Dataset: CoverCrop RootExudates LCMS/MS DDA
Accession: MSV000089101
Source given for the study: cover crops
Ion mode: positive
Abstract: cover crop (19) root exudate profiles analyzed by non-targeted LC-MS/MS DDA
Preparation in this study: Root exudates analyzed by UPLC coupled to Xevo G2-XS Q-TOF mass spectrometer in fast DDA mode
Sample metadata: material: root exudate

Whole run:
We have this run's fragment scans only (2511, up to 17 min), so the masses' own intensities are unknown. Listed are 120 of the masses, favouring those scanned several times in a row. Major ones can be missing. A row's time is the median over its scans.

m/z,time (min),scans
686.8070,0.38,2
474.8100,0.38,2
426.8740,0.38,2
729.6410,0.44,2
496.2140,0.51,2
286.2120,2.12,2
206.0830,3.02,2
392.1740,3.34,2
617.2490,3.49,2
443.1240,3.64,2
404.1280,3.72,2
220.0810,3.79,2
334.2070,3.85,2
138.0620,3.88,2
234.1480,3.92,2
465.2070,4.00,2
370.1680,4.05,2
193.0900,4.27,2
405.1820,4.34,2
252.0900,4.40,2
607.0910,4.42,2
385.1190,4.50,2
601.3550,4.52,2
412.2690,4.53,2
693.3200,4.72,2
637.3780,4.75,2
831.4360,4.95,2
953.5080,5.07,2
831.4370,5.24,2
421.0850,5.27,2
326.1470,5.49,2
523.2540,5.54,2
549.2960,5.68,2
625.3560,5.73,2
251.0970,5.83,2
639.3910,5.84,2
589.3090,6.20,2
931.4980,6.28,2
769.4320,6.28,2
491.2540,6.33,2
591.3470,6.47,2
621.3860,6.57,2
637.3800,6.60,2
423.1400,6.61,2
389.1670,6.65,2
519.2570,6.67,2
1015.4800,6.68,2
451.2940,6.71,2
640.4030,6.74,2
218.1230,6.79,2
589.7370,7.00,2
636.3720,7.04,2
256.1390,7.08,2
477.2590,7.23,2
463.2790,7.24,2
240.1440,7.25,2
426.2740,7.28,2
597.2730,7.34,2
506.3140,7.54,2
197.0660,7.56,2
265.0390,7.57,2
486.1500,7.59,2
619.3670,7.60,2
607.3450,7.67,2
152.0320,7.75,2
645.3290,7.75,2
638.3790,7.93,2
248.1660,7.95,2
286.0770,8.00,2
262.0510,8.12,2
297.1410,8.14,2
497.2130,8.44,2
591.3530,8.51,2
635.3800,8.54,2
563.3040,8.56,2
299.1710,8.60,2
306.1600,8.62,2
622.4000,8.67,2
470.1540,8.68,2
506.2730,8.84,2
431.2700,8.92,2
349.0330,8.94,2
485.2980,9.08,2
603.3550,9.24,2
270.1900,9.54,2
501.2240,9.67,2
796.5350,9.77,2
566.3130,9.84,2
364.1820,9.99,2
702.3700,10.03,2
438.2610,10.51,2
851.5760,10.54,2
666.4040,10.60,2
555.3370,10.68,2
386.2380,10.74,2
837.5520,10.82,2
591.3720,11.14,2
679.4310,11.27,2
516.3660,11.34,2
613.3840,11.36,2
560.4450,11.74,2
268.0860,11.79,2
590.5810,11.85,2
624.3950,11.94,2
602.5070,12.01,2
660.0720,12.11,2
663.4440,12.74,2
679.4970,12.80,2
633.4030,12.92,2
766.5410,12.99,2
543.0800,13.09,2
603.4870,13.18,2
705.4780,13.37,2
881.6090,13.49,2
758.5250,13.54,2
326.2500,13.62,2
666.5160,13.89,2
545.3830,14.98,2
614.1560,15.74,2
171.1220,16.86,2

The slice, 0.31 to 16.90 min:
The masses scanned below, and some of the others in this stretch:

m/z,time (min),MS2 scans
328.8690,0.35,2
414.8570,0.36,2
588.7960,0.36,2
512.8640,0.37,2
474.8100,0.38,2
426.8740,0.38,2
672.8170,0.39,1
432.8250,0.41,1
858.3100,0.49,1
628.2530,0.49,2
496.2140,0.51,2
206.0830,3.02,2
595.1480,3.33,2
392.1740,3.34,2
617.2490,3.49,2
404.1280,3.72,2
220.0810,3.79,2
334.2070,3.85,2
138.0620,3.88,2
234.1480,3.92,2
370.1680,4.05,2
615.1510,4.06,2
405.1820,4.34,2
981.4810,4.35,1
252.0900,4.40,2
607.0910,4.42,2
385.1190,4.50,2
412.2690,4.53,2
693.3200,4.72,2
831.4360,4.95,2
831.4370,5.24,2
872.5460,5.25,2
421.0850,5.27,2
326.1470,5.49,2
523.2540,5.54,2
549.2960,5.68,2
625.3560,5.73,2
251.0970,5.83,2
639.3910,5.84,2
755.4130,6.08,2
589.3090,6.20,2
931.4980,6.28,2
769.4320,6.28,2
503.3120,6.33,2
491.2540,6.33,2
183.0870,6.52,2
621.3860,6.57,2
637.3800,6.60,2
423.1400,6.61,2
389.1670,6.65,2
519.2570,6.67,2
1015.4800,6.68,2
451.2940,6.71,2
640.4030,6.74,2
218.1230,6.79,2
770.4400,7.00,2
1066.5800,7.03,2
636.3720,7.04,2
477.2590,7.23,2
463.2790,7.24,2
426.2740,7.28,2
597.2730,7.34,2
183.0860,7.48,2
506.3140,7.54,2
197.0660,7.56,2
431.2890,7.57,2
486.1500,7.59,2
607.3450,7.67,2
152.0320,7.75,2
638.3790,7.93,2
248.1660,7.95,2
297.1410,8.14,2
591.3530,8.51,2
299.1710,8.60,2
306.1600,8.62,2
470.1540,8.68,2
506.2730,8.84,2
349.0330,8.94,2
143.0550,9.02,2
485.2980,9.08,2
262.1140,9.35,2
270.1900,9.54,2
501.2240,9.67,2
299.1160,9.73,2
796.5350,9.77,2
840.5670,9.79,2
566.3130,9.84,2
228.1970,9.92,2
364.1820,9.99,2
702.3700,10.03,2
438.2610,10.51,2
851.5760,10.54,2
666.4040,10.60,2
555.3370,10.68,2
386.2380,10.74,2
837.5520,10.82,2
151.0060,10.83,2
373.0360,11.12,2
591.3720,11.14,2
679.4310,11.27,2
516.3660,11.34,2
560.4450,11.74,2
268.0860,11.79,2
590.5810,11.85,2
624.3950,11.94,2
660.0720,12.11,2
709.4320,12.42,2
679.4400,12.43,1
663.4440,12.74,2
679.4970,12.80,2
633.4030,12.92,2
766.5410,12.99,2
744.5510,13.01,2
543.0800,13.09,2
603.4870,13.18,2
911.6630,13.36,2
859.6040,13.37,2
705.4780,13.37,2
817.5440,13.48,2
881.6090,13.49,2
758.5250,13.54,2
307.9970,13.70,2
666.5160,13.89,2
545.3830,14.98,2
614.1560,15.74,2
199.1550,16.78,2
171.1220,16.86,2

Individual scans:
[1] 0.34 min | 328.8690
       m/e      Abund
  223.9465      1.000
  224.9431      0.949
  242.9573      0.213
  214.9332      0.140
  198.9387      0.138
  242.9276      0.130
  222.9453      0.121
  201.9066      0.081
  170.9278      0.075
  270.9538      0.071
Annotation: Reads as inorganic or metal-containing ion. (p = 0.65)

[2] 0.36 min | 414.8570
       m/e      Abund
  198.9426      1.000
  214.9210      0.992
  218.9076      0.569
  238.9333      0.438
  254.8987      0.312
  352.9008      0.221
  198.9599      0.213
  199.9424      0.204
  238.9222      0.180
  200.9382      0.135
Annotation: Reads as inorganic or metal-containing ion. (p = 0.65)

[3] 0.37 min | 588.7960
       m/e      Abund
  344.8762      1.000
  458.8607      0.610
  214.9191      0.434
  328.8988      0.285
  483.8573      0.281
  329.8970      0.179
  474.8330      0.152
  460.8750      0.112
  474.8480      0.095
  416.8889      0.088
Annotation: Reads as inorganic or metal-containing ion. (p = 0.65)

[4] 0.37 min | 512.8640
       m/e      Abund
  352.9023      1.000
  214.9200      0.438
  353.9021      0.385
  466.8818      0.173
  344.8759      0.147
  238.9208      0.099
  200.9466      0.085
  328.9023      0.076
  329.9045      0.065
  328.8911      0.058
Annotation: Reads as inorganic or metal-containing ion. (p = 0.65)

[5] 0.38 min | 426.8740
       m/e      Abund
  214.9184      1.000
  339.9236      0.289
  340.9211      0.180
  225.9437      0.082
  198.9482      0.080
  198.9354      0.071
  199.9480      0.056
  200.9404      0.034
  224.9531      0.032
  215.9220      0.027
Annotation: Reads as inorganic or metal-containing ion. (p = 0.80)

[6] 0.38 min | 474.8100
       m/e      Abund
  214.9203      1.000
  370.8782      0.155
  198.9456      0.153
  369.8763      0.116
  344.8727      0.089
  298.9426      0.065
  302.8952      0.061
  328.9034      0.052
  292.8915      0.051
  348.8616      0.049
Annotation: Reads as inorganic or metal-containing ion. (p = 0.65)

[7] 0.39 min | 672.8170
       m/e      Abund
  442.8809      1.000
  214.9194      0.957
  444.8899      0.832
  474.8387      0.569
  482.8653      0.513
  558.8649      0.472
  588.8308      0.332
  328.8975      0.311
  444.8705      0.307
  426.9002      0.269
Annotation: Reads as inorganic or metal-containing ion. (p = 0.65)

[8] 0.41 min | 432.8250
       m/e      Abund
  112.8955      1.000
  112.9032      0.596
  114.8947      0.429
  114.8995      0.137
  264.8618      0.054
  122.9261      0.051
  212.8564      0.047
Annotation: Reads as inorganic or metal-containing ion. (p = 0.65)

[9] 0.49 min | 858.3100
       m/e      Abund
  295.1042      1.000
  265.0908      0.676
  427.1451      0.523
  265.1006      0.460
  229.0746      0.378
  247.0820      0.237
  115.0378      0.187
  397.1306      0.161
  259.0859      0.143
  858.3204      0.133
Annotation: Tentative composition C31H56NO26+. (p = 0.80)

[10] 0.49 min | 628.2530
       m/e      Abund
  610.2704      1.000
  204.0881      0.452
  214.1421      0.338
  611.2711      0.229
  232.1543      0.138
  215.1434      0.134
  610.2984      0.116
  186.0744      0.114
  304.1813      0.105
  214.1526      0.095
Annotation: Tentative composition C24H42N3O16+.

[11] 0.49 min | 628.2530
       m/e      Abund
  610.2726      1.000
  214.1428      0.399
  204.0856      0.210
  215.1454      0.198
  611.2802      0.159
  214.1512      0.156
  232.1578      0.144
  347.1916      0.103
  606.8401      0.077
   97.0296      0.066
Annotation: Tentative composition C24H42N3O16+. Some main peaks are unassigned, so the spectrum may be mixed.

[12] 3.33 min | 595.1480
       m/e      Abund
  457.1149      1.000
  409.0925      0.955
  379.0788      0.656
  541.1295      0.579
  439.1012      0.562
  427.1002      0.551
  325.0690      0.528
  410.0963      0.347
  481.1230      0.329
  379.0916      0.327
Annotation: Tentative composition C30H27O13+. This spectrum alone may not be enough to confirm it. (p = 0.67).
Chance of each structure for C30H26O13 [M+H]+: Tiliroside, O=C(C=Cc1ccc(O)cc1)OCC1OC(Oc2c(-c3ccc(O)cc3)oc3cc(O)cc(O)c3c2=O)C(O)C(O)C1O: 0.24 | something else: 0.76

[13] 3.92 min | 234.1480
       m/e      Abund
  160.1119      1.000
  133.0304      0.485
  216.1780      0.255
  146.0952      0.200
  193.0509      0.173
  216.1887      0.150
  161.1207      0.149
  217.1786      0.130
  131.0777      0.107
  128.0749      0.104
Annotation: Tentative composition C14H20NO2+.

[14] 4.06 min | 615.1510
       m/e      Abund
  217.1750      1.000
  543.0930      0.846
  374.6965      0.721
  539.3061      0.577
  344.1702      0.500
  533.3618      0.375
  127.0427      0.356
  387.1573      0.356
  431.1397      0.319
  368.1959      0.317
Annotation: Tentative composition C25H24N10NaO6S+.

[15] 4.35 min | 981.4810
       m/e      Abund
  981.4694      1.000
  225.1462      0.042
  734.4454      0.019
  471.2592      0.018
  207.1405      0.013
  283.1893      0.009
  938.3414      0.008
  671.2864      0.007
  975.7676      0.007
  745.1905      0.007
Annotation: Tentative composition C48H78KO18+.

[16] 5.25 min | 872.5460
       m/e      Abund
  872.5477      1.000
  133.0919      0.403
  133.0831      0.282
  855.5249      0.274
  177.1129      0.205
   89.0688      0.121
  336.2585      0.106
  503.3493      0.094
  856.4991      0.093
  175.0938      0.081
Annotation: Precursor loses NH3 to 855.5249. Tentative composition C38H82NO20+. A better scan would help confirm this.

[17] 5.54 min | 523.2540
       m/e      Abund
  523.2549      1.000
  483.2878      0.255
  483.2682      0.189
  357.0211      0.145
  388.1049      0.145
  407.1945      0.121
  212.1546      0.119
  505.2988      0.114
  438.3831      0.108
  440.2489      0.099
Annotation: Tentative composition C27H32N8NaO2+.

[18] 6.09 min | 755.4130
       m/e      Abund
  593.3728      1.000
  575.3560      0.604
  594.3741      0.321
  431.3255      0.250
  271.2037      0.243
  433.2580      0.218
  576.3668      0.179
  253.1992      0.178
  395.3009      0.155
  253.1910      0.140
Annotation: Tentative composition C39H63O14+. (p = 0.55).
Chance of each structure for C39H62O14 [M+H]+: Pamaqueside, CC1CCC2(OC1)OC1CC3C4CCC5CC(OC6OC(CO)C(OC7OC(CO)C(O)C(O)C7O)C(O)C6O)CCC5(C)C4C(=O)CC3(C)C1C2C: 0.49 | something else: 0.51

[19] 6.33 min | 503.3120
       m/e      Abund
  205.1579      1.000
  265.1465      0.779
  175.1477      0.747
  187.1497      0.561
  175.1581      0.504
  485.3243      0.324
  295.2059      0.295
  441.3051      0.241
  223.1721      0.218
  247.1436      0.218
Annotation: Tentative composition C28H43N2O6+. (p = 0.58)

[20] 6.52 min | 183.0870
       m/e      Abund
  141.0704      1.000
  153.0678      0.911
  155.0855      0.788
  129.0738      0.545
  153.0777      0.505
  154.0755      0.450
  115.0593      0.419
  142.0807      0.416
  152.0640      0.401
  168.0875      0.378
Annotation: Precursor loses CH2O to 153.0777. Tentative composition C6H15O6+. Some main peaks are unassigned, so the spectrum may be mixed.

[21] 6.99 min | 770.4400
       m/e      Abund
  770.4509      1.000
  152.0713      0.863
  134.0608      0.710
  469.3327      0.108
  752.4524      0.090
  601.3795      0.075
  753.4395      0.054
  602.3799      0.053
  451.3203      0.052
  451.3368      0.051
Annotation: Tentative composition C43H64NO11+. (p = 0.50).
Chance of each structure for C43H63NO11 [M+H]+: CNc1ccccc1C(=O)OC1CC2(C)C(O)CC3(C)C4(C)CCC5C(C)(CO)C(OC6OCC(O)C(O)C6O)CCC5(C)C4CC4OC43C2CC1(C)C=O: 0.45 | something else: 0.55

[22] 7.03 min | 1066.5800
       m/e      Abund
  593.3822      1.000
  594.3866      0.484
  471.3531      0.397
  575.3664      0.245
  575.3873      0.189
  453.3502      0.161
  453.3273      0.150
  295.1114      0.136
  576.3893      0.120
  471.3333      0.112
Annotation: Tentative composition C51H88NO22+. (p = 0.68)

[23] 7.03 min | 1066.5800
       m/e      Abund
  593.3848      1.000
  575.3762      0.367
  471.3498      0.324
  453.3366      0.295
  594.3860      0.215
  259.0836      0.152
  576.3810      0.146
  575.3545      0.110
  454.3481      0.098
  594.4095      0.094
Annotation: Tentative composition C51H88NO22+. (p = 0.90)

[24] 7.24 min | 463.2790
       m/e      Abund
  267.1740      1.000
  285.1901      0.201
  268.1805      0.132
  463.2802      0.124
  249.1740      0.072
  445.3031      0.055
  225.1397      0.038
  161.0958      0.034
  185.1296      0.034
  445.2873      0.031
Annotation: Tentative composition C25H39N2O6+. (p = 0.58)

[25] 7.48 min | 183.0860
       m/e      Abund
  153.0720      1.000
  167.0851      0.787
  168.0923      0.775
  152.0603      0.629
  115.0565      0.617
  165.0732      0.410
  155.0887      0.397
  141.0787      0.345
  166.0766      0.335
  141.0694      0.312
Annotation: Tentative composition C6H15O6+. Some main peaks are unassigned, so the spectrum may be mixed.

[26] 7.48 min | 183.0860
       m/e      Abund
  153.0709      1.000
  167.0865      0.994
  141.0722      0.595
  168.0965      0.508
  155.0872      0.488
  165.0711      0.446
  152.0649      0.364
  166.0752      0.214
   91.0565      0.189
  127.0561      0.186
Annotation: Tentative composition C6H15O6+. Some main peaks are unassigned, so the spectrum may be mixed.

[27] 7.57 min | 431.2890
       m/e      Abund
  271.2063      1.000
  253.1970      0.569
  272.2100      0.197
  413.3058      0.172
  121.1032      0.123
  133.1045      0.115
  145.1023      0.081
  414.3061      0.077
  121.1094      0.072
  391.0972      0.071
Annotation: Tentative composition C25H39N2O4+. (p = 0.58)

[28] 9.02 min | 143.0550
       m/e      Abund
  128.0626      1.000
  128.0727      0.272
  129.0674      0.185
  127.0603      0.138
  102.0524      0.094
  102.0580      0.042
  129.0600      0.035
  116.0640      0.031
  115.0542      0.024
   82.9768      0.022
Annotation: Tentative composition C4H7N4O2+. A better scan would help confirm this. Some main peaks are unassigned, so the spectrum may be mixed.

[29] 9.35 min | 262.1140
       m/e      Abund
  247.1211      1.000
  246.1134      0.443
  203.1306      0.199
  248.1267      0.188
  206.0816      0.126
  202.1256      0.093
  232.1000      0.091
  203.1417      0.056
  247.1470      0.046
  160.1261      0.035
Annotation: Reads as calcium adduct ion (CaC10H24NO2S+). (p = 0.55)

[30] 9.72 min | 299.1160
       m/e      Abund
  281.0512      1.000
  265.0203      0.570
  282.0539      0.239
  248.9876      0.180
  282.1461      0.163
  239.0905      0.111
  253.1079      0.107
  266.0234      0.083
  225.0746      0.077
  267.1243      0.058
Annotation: Reads as siloxane background ion. (p = 0.95)

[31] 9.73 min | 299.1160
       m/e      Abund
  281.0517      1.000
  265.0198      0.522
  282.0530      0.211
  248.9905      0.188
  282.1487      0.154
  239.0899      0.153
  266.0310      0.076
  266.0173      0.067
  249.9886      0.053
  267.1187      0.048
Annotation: Reads as siloxane background ion. (p = 0.95)

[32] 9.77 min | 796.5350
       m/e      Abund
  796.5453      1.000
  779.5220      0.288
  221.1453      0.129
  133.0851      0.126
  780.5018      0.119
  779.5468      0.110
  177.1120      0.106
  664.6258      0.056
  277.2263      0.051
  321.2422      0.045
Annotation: [M+NH4]+ of C40H74O14; best candidate, uncertain: Triton X-100.13, CC(C)(C)CC(C)(C)c1ccc(OCCOCCOCCOCCOCCOCCOCCOCCOCCOCCOCCOCCOCCO)cc1. A better scan would help confirm this. (p = 0.54).
Chance of each structure for C40H74O14 [M+NH4]+: Triton X-100.13, CC(C)(C)CC(C)(C)c1ccc(OCCOCCOCCOCCOCCOCCOCCOCCOCCOCCOCCOCCOCCO)cc1: 0.54 | something else: 0.46

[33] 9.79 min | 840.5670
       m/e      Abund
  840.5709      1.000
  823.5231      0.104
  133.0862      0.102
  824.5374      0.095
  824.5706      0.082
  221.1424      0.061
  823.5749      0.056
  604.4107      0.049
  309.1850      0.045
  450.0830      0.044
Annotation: Tentative composition C42H82NO15+. A better scan would help confirm this. (p = 0.80)

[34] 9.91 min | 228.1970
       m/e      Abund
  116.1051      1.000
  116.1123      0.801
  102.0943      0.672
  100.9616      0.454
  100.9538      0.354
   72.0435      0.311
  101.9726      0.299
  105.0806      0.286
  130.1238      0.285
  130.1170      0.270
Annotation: Tentative composition C13H26NO2+. A better scan would help confirm this.

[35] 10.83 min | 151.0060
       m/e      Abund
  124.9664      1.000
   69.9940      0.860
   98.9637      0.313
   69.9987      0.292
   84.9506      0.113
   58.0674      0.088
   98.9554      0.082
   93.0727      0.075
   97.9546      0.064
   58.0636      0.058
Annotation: Reads as inorganic or metal-containing ion. (p = 0.80)

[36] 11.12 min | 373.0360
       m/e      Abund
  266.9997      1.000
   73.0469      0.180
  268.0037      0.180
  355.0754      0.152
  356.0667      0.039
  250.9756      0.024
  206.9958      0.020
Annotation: Reads as siloxane background ion. (p = 0.95)

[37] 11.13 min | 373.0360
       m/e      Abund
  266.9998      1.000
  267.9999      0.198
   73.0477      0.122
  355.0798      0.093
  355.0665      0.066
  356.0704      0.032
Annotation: Reads as siloxane background ion. (p = 0.95)

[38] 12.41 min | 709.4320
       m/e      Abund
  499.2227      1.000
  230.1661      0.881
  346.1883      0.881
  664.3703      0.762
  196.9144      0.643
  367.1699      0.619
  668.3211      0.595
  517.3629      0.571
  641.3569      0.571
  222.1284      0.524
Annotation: Tentative composition C37H66KO10+. Another ion of the same compound would help confirm this.

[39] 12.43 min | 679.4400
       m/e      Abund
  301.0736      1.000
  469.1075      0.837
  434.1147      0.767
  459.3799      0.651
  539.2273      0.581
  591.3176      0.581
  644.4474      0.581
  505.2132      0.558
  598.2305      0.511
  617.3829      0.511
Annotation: Tentative composition C36H64NaO10+. Another ion of the same compound would help confirm this.

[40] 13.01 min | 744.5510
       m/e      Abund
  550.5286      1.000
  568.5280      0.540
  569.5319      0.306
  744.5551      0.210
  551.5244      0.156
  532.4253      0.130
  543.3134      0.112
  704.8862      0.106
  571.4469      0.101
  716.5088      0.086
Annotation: A weak lead: PE 36:2, C41H78NO8P, [M+H]+. (p = 0.55)

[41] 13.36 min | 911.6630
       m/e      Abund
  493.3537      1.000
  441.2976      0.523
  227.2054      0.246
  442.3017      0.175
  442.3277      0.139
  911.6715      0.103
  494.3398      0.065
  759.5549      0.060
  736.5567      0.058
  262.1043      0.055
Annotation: Tentative composition C48H95O15+. Another ion of the same compound would help confirm this. (p = 0.59)

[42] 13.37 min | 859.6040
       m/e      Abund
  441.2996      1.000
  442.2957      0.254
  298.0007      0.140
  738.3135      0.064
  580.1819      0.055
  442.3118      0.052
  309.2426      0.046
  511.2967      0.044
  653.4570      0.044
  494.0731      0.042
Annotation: Tentative composition C52H84NaO8+. A better scan would help confirm this. (p = 0.87)

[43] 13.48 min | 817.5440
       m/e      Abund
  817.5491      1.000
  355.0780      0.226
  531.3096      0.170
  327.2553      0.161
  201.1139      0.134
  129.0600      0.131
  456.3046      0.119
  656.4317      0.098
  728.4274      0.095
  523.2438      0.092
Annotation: [M+K]+ of C42H82O12; a weak lead is CCCCCCCCCCCC(=O)OCCOCCOCCOCCOCCOCCOCCOCCOCCOC(=O)CCCCCCCCCCC or something close to it. Another ion of the same compound would help confirm this. (p = 0.61)

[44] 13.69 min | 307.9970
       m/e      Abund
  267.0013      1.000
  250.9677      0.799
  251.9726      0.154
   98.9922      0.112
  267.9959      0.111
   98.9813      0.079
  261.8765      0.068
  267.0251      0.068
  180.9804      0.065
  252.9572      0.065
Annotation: Reads as siloxane background ion. (p = 0.95)

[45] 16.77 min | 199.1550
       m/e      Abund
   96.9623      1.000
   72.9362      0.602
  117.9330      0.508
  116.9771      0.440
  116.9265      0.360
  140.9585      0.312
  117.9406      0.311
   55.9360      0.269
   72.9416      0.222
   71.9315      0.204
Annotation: Reads as inorganic or metal-containing ion. (p = 0.80)

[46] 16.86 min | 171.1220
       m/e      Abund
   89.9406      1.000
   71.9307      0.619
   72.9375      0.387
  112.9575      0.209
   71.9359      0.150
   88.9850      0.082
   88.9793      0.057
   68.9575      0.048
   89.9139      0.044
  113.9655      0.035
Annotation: Reads as inorganic or metal-containing ion. (p = 0.80)

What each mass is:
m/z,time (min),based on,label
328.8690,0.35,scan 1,probably an inorganic or metal-containing ion
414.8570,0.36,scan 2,probably an inorganic or metal-containing ion
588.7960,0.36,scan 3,probably an inorganic or metal-containing ion
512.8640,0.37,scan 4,probably an inorganic or metal-containing ion
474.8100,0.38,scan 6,probably an inorganic or metal-containing ion
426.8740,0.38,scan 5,probably an inorganic or metal-containing ion
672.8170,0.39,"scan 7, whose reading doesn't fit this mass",unknown
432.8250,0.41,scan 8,probably an inorganic or metal-containing ion
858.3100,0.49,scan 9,tentatively C31H56NO26+
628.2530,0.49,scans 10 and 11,tentatively C24H42N3O16+
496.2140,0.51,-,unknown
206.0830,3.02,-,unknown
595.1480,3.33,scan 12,tentatively C30H27O13+
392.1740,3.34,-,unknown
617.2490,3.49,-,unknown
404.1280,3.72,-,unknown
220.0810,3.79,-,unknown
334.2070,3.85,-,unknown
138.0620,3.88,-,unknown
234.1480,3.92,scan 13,tentatively C14H20NO2+
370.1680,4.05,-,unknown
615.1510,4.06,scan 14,tentatively C25H24N10NaO6S+
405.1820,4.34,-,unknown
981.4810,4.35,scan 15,tentatively C48H78KO18+
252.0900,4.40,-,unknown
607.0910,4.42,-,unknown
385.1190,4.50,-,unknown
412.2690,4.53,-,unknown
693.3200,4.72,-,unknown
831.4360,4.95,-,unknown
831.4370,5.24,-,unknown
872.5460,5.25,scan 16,tentatively C38H82NO20+
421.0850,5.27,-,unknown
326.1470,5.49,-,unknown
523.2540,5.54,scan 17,tentatively C27H32N8NaO2+
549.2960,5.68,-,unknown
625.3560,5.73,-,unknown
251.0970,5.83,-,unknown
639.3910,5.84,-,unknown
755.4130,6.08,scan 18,tentatively C39H63O14+
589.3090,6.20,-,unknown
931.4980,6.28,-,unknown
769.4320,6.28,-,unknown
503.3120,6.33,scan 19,tentatively C28H43N2O6+
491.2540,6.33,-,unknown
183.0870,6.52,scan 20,tentatively C6H15O6+ (the spectrum may be mixed)
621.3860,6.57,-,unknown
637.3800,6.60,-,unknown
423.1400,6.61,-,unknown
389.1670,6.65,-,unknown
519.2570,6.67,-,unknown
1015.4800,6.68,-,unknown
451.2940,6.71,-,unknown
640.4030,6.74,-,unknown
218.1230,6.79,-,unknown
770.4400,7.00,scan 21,tentatively C43H64NO11+
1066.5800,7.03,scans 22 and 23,tentatively C51H88NO22+
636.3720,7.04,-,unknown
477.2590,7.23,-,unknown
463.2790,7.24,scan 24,tentatively C25H39N2O6+
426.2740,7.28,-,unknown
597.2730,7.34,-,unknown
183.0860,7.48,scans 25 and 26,tentatively C6H15O6+ (the spectrum may be mixed)
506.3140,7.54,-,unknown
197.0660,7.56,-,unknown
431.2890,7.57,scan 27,tentatively C25H39N2O4+
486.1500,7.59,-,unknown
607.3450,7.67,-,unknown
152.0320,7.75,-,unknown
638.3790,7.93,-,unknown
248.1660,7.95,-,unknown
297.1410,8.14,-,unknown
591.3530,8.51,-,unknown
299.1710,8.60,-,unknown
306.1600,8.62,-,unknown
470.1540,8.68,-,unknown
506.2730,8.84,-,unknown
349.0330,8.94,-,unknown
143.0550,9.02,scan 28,tentatively C4H7N4O2+ (the spectrum may be mixed)
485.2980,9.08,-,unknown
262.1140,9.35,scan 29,probably a calcium adduct ion
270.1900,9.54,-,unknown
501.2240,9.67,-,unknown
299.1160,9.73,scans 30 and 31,probably a siloxane background ion
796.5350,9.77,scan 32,"tentatively Triton X-100.13, C40H74O14 [M+NH4]+, usually a lab contaminant"
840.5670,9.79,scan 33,"tentatively C42H82NO15+, in a PEG-type series, so probably a contaminant"
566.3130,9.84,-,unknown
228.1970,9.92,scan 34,tentatively C13H26NO2+
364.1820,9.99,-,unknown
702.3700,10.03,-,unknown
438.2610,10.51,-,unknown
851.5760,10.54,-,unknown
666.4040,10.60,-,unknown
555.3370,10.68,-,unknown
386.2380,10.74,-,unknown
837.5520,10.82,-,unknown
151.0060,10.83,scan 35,probably an inorganic or metal-containing ion
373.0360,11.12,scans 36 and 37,probably a siloxane background ion
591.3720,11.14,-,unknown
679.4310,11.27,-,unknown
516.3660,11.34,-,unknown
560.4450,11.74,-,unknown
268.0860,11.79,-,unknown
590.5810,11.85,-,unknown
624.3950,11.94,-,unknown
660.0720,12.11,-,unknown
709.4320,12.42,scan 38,tentatively C37H66KO10+
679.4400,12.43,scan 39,tentatively C36H64NaO10+
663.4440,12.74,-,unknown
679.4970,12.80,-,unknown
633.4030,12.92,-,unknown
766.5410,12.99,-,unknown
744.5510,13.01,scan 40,"tentatively PE 36:2, C41H78NO8P [M+H]+"
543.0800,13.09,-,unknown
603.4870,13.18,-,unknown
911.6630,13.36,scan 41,tentatively C48H95O15+
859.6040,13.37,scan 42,tentatively C52H84NaO8+
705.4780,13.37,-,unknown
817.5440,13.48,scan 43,"tentatively CCCCCCCCCCCC(=O)OCCOCCOCCOCCOCCOCCOCCOCCOCCOC(=O)CCCCCCCCCCC or an isomer, C42H82O12 [M+K]+, usually a lab contaminant"
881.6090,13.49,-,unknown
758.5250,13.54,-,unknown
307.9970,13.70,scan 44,probably a siloxane background ion
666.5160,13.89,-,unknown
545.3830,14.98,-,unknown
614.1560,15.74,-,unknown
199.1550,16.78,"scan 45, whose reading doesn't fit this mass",unknown
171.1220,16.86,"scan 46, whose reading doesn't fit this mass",unknown